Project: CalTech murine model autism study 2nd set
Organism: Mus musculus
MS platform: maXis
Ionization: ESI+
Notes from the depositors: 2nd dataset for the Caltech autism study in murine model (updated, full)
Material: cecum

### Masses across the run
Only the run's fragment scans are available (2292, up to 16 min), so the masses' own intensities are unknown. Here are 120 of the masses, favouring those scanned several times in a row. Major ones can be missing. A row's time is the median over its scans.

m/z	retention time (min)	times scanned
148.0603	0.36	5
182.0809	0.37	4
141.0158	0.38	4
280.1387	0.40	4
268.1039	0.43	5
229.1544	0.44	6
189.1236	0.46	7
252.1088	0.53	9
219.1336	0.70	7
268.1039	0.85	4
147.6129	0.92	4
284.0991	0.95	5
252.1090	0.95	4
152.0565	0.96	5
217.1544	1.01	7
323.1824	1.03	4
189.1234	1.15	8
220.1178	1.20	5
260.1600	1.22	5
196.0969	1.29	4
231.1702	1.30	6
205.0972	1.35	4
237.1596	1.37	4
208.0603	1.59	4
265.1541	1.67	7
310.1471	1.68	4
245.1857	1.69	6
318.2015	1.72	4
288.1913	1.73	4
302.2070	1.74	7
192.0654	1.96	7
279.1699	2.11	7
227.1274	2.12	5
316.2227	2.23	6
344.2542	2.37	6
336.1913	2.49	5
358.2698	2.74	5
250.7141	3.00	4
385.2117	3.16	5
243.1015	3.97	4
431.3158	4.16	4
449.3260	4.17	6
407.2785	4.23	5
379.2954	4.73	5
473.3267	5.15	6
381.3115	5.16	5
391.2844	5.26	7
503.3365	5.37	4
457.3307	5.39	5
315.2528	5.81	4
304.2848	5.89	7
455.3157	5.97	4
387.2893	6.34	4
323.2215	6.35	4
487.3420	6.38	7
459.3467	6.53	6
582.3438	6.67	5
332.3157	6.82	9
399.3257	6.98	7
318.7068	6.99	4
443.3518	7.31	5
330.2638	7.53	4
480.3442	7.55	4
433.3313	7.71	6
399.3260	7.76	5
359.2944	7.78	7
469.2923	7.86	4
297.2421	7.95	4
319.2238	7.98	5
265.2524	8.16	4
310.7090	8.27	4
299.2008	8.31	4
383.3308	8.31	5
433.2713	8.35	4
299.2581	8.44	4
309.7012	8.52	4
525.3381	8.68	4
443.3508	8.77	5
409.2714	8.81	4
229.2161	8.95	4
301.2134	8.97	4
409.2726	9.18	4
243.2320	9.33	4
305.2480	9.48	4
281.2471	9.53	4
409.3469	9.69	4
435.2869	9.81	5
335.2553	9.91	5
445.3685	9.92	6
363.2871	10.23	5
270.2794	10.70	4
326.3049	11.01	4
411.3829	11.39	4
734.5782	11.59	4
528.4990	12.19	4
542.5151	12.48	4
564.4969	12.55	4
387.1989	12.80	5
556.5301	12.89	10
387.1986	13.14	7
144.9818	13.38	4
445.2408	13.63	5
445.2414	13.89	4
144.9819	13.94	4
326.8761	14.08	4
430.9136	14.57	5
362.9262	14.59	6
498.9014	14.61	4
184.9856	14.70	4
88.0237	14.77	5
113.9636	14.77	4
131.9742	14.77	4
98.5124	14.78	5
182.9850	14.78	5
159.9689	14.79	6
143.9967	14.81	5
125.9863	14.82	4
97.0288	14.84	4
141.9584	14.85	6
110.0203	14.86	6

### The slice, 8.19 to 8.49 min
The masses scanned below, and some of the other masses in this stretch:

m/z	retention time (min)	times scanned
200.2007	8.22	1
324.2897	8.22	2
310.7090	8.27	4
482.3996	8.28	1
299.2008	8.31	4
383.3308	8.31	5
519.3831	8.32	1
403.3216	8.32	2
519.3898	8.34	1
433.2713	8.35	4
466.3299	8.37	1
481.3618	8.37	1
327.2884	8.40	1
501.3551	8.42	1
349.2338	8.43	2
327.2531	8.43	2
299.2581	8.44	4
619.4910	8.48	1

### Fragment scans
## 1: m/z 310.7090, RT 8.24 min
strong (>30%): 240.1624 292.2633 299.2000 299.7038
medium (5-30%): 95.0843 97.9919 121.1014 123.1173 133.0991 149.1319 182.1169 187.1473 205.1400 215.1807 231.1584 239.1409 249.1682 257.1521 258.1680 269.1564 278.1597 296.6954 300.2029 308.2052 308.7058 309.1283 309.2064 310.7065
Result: Formula: undetermined. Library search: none.

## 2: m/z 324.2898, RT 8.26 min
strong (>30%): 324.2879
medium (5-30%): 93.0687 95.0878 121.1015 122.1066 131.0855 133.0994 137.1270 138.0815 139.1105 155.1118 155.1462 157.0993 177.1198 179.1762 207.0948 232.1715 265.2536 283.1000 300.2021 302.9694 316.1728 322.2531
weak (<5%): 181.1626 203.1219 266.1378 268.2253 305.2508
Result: Best ion formula, uncertain: C20H38NO2+.

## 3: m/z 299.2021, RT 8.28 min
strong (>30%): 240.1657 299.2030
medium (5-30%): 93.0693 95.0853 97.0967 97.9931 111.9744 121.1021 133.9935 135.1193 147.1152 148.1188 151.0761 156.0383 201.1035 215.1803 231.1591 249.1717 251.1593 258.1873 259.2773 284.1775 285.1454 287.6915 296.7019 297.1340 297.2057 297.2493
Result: Best ion formula, uncertain: C20H27O2+. This scan alone may not settle the call. Much of the strong signal is not assigned to this ion.

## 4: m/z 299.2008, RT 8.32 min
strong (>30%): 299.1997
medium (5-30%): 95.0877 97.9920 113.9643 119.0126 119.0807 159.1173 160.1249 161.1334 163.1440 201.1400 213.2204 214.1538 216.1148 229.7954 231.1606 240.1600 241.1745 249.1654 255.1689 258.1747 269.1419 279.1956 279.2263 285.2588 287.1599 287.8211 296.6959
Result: Best ion formula, uncertain: C20H27O2+. Much of the strong signal is not assigned to this ion.

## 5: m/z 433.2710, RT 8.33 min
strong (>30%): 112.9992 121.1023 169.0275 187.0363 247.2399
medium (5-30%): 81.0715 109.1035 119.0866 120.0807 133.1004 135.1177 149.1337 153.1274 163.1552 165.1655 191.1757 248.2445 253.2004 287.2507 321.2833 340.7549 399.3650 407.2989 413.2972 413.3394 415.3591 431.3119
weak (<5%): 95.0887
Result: Low-mass fragments fit 163.1552 C6H19N4O+, 149.1337 C11H17+, 135.1177 C10H15+, 121.1023 C9H13+, 120.0807 C8H10N+, 119.0866 C9H11+. Ranked ion formulas (unconfirmed): C24H37N2O5+, score 0.21. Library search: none.

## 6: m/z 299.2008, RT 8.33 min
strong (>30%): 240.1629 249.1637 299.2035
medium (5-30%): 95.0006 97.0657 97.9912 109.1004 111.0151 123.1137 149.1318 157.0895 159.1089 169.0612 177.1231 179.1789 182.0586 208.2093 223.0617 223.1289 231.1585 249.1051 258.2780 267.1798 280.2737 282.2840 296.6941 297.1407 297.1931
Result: Low-mass fragments fit 97.0657 C6H9O+. Formula: undetermined. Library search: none.

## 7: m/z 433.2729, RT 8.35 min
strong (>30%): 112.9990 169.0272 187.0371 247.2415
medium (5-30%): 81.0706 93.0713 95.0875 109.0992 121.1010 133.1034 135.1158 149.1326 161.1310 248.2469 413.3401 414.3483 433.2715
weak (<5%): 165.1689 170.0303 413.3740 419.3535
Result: Best ion formula, uncertain: C22H42O6P+. Estimated probability 0.61.
Fragment ions:
- 81.0706 C6H9+
- 112.9990 CH6O4P+
- 121.1010 C9H13+
- 135.1158 C10H15+
- 149.1326 C11H17+
- 187.0371 C4H12O6P+
- 247.2415 C18H31+
- 433.2715 precursor
Candidates for C22H41O6P [M+H]+, with the chance of each:
- 0.14 CCCCCC=CCC=CCCCCCCC=COCC(O)COP(=O)(O)OC (in silico)
- 0.04 CCCCCCCCC=CCCCCCCCC(=O)OCC1COP(=O)(OC)O1
- 0.82 not listed

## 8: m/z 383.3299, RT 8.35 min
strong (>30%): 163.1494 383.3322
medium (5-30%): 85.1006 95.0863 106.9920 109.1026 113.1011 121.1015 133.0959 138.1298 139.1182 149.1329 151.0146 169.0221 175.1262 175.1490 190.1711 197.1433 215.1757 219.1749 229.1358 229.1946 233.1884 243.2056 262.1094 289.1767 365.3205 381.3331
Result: Best ion formula, uncertain: C27H43O+.

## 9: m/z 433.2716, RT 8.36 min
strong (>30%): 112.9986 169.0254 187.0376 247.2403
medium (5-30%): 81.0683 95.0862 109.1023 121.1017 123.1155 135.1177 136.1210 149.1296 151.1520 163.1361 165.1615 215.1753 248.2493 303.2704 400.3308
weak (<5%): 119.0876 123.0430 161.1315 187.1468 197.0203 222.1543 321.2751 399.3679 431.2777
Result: Best ion formula, uncertain: C22H42O6P+. Estimated probability 0.61.
Fragment ions:
- 95.0862 C7H11+
- 109.1023 C8H13+
- 121.1017 C9H13+
- 123.0430 C7H7O2+
- 135.1177 C10H15+
- 161.1315 C12H17+
- 169.0254 C4H10O5P+
- 187.1468 C14H19+
- 197.0203 C5H10O6P+
- 247.2403 C18H31+
- 303.2704 C21H35O+
Candidates for C22H41O6P [M+H]+, with the chance of each:
- 0.14 CCCCCC=CCC=CCCCCCCC=COCC(O)COP(=O)(O)OC (in silico)
- 0.04 CCCCCCCCC=CCCCCCCCC(=O)OCC1COP(=O)(OC)O1
- 0.82 not listed

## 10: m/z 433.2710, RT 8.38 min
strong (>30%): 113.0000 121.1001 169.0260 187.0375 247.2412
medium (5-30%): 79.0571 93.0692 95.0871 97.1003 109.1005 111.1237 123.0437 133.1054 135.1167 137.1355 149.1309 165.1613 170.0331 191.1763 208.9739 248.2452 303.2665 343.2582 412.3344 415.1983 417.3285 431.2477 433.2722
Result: Best ion formula, uncertain: C22H42O6P+. Estimated probability 0.61.
Fragment ions:
- 93.0692 C7H9+
- 97.1003 C7H13+
- 109.1005 C8H13+
- 113.0000 CH6O4P+
- 121.1001 C9H13+
- 123.0437 C7H7O2+
- 135.1167 C10H15+
- 169.0260 C4H10O5P+
- 187.0375 C4H12O6P+
- 247.2412 C18H31+
- 303.2665 C21H35O+
- 433.2722 precursor
Candidates for C22H41O6P [M+H]+, with the chance of each:
- 0.14 CCCCCC=CCC=CCCCCCCC=COCC(O)COP(=O)(O)OC (in silico)
- 0.04 CCCCCCCCC=CCCCCCCCC(=O)OCC1COP(=O)(OC)O1
- 0.82 not listed

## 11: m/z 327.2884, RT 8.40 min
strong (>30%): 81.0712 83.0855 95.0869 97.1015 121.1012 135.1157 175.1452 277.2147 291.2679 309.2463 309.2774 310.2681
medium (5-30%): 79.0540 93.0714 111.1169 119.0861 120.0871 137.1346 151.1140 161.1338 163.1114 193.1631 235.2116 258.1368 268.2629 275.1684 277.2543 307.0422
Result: Best ion formula, uncertain: C20H39O3+. This scan alone may not settle the call. Much of the strong signal is not assigned to this ion.

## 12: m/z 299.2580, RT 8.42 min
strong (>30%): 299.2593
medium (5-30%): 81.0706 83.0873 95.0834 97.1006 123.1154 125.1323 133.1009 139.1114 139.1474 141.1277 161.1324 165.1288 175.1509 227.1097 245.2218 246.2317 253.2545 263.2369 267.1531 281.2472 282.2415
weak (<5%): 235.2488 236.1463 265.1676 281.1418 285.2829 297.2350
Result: Ion formula C18H35O3+; adduct and structure open.

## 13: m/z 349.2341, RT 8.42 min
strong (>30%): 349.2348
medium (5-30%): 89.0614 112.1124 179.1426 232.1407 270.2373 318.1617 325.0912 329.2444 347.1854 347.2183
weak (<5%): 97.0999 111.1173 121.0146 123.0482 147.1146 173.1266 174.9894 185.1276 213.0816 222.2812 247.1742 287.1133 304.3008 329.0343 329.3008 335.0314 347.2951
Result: Ion formula C19H34NaO4+; adduct and structure open. Another ion of the same compound would help confirm this.

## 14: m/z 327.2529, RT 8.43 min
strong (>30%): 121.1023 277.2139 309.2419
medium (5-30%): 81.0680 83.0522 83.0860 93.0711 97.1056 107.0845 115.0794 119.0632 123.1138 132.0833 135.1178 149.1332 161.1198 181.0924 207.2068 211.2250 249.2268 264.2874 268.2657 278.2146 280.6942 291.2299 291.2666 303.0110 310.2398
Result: Ion formula C19H35O4+; adduct and structure open.

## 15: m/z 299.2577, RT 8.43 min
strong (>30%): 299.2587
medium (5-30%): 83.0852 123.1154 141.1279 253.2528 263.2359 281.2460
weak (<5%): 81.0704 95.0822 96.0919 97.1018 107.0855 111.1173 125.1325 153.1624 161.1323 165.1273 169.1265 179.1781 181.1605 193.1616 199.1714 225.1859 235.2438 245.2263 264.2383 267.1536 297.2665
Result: Ion formula C18H35O3+; adduct and structure open. Estimated probability 1.00.
Fragment ions:
- 81.0704 C6H9+
- 83.0852 C6H11+
- 97.1018 C7H13+
- 107.0855 C8H11+
- 111.1173 C8H15+
- 125.1325 C9H17+
- 141.1279 C9H17O+
- 161.1323 C12H17+
- 225.1859 C14H25O2+ (loss of C4H10O)
- 235.2438 C17H31+ (loss of CH2O2 + H2O)
- 245.2263 C18H29+ (loss of 3 H2O)
- 253.2528 C17H33O+ (loss of CH2O2)
- 263.2359 C18H31O+ (loss of 2 H2O)
- 281.2460 C18H33O2+ (loss of H2O)
- 299.2587 precursor

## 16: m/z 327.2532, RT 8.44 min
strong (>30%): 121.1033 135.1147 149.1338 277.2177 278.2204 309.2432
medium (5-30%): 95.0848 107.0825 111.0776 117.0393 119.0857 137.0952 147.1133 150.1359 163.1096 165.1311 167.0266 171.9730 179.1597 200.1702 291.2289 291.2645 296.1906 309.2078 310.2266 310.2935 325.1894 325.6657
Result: Ion formula C19H35O4+; adduct and structure open. Much of the strong signal is not assigned to this ion.

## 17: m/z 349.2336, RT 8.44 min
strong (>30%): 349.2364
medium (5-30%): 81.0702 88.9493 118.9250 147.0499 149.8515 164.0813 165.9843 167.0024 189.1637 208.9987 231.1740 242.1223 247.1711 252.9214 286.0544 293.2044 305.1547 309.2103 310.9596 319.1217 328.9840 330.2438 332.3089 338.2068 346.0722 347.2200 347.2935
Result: Ion formula C19H34NaO4+; adduct and structure open. Another ion of the same compound would help confirm this. Much of the strong signal is not assigned to this ion.

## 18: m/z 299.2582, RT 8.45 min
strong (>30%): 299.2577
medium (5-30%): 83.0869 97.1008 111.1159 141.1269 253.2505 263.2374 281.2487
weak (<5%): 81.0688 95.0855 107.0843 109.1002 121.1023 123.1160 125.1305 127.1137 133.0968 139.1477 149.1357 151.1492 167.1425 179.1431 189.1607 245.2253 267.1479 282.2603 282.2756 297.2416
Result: C18H35O3+; most likely C18H34O3 as [M+H]+. No structure assigned. Estimated probability 0.86.
Fragment ions:
- 81.0688 C6H9+
- 95.0855 C7H11+
- 97.1008 C7H13+
- 109.1002 C8H13+
- 111.1159 C8H15+
- 121.1023 C9H13+
- 123.1160 C9H15+
- 139.1477 C10H19+
- 141.1269 C9H17O+
- 151.1492 C11H19+
- 167.1425 C11H19O+
- 245.2253 C18H29+ (loss of 3 H2O)
- 263.2374 C18H31O+ (loss of 2 H2O)
- 281.2487 C18H33O2+ (loss of H2O)
- 299.2577 precursor
Candidates for C18H34O3 [M+H]+, with the chance of each:
- 0.26 10-Oxooctadecanoic acid, CCCCCCCCC(=O)CCCCCCCCC(=O)O
- 0.05 FA 18:1+1O, CCCCCCCCC1OC1CCCCCCCC(=O)O
- 0.69 not listed

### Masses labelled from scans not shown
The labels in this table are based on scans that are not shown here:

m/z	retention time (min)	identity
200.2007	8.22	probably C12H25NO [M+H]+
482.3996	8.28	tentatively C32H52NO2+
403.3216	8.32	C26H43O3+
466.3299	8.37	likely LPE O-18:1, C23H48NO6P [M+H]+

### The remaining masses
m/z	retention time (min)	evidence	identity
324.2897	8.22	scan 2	tentatively C20H38NO2+
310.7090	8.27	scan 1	unknown
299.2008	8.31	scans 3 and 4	tentatively C20H27O2+ (the spectrum may be mixed)
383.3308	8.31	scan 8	tentatively C27H43O+
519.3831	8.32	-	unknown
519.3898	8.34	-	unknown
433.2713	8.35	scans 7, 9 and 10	tentatively C22H42O6P+
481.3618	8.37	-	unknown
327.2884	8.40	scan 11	tentatively C20H39O3+ (the spectrum may be mixed)
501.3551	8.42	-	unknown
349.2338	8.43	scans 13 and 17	probably C19H34NaO4+
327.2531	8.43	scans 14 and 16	probably C19H35O4+
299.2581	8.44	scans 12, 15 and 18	probably C18H34O3 [M+H]+
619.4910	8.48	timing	probably [2M+Na]+ of the molecule that gives 299.2581 (C18H34O3)

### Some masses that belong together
- At 8.44 min, 2 masses probably come from one molecule, C18H34O3: 299.2581 [M+H]+ and 619.4910 [2M+Na]+.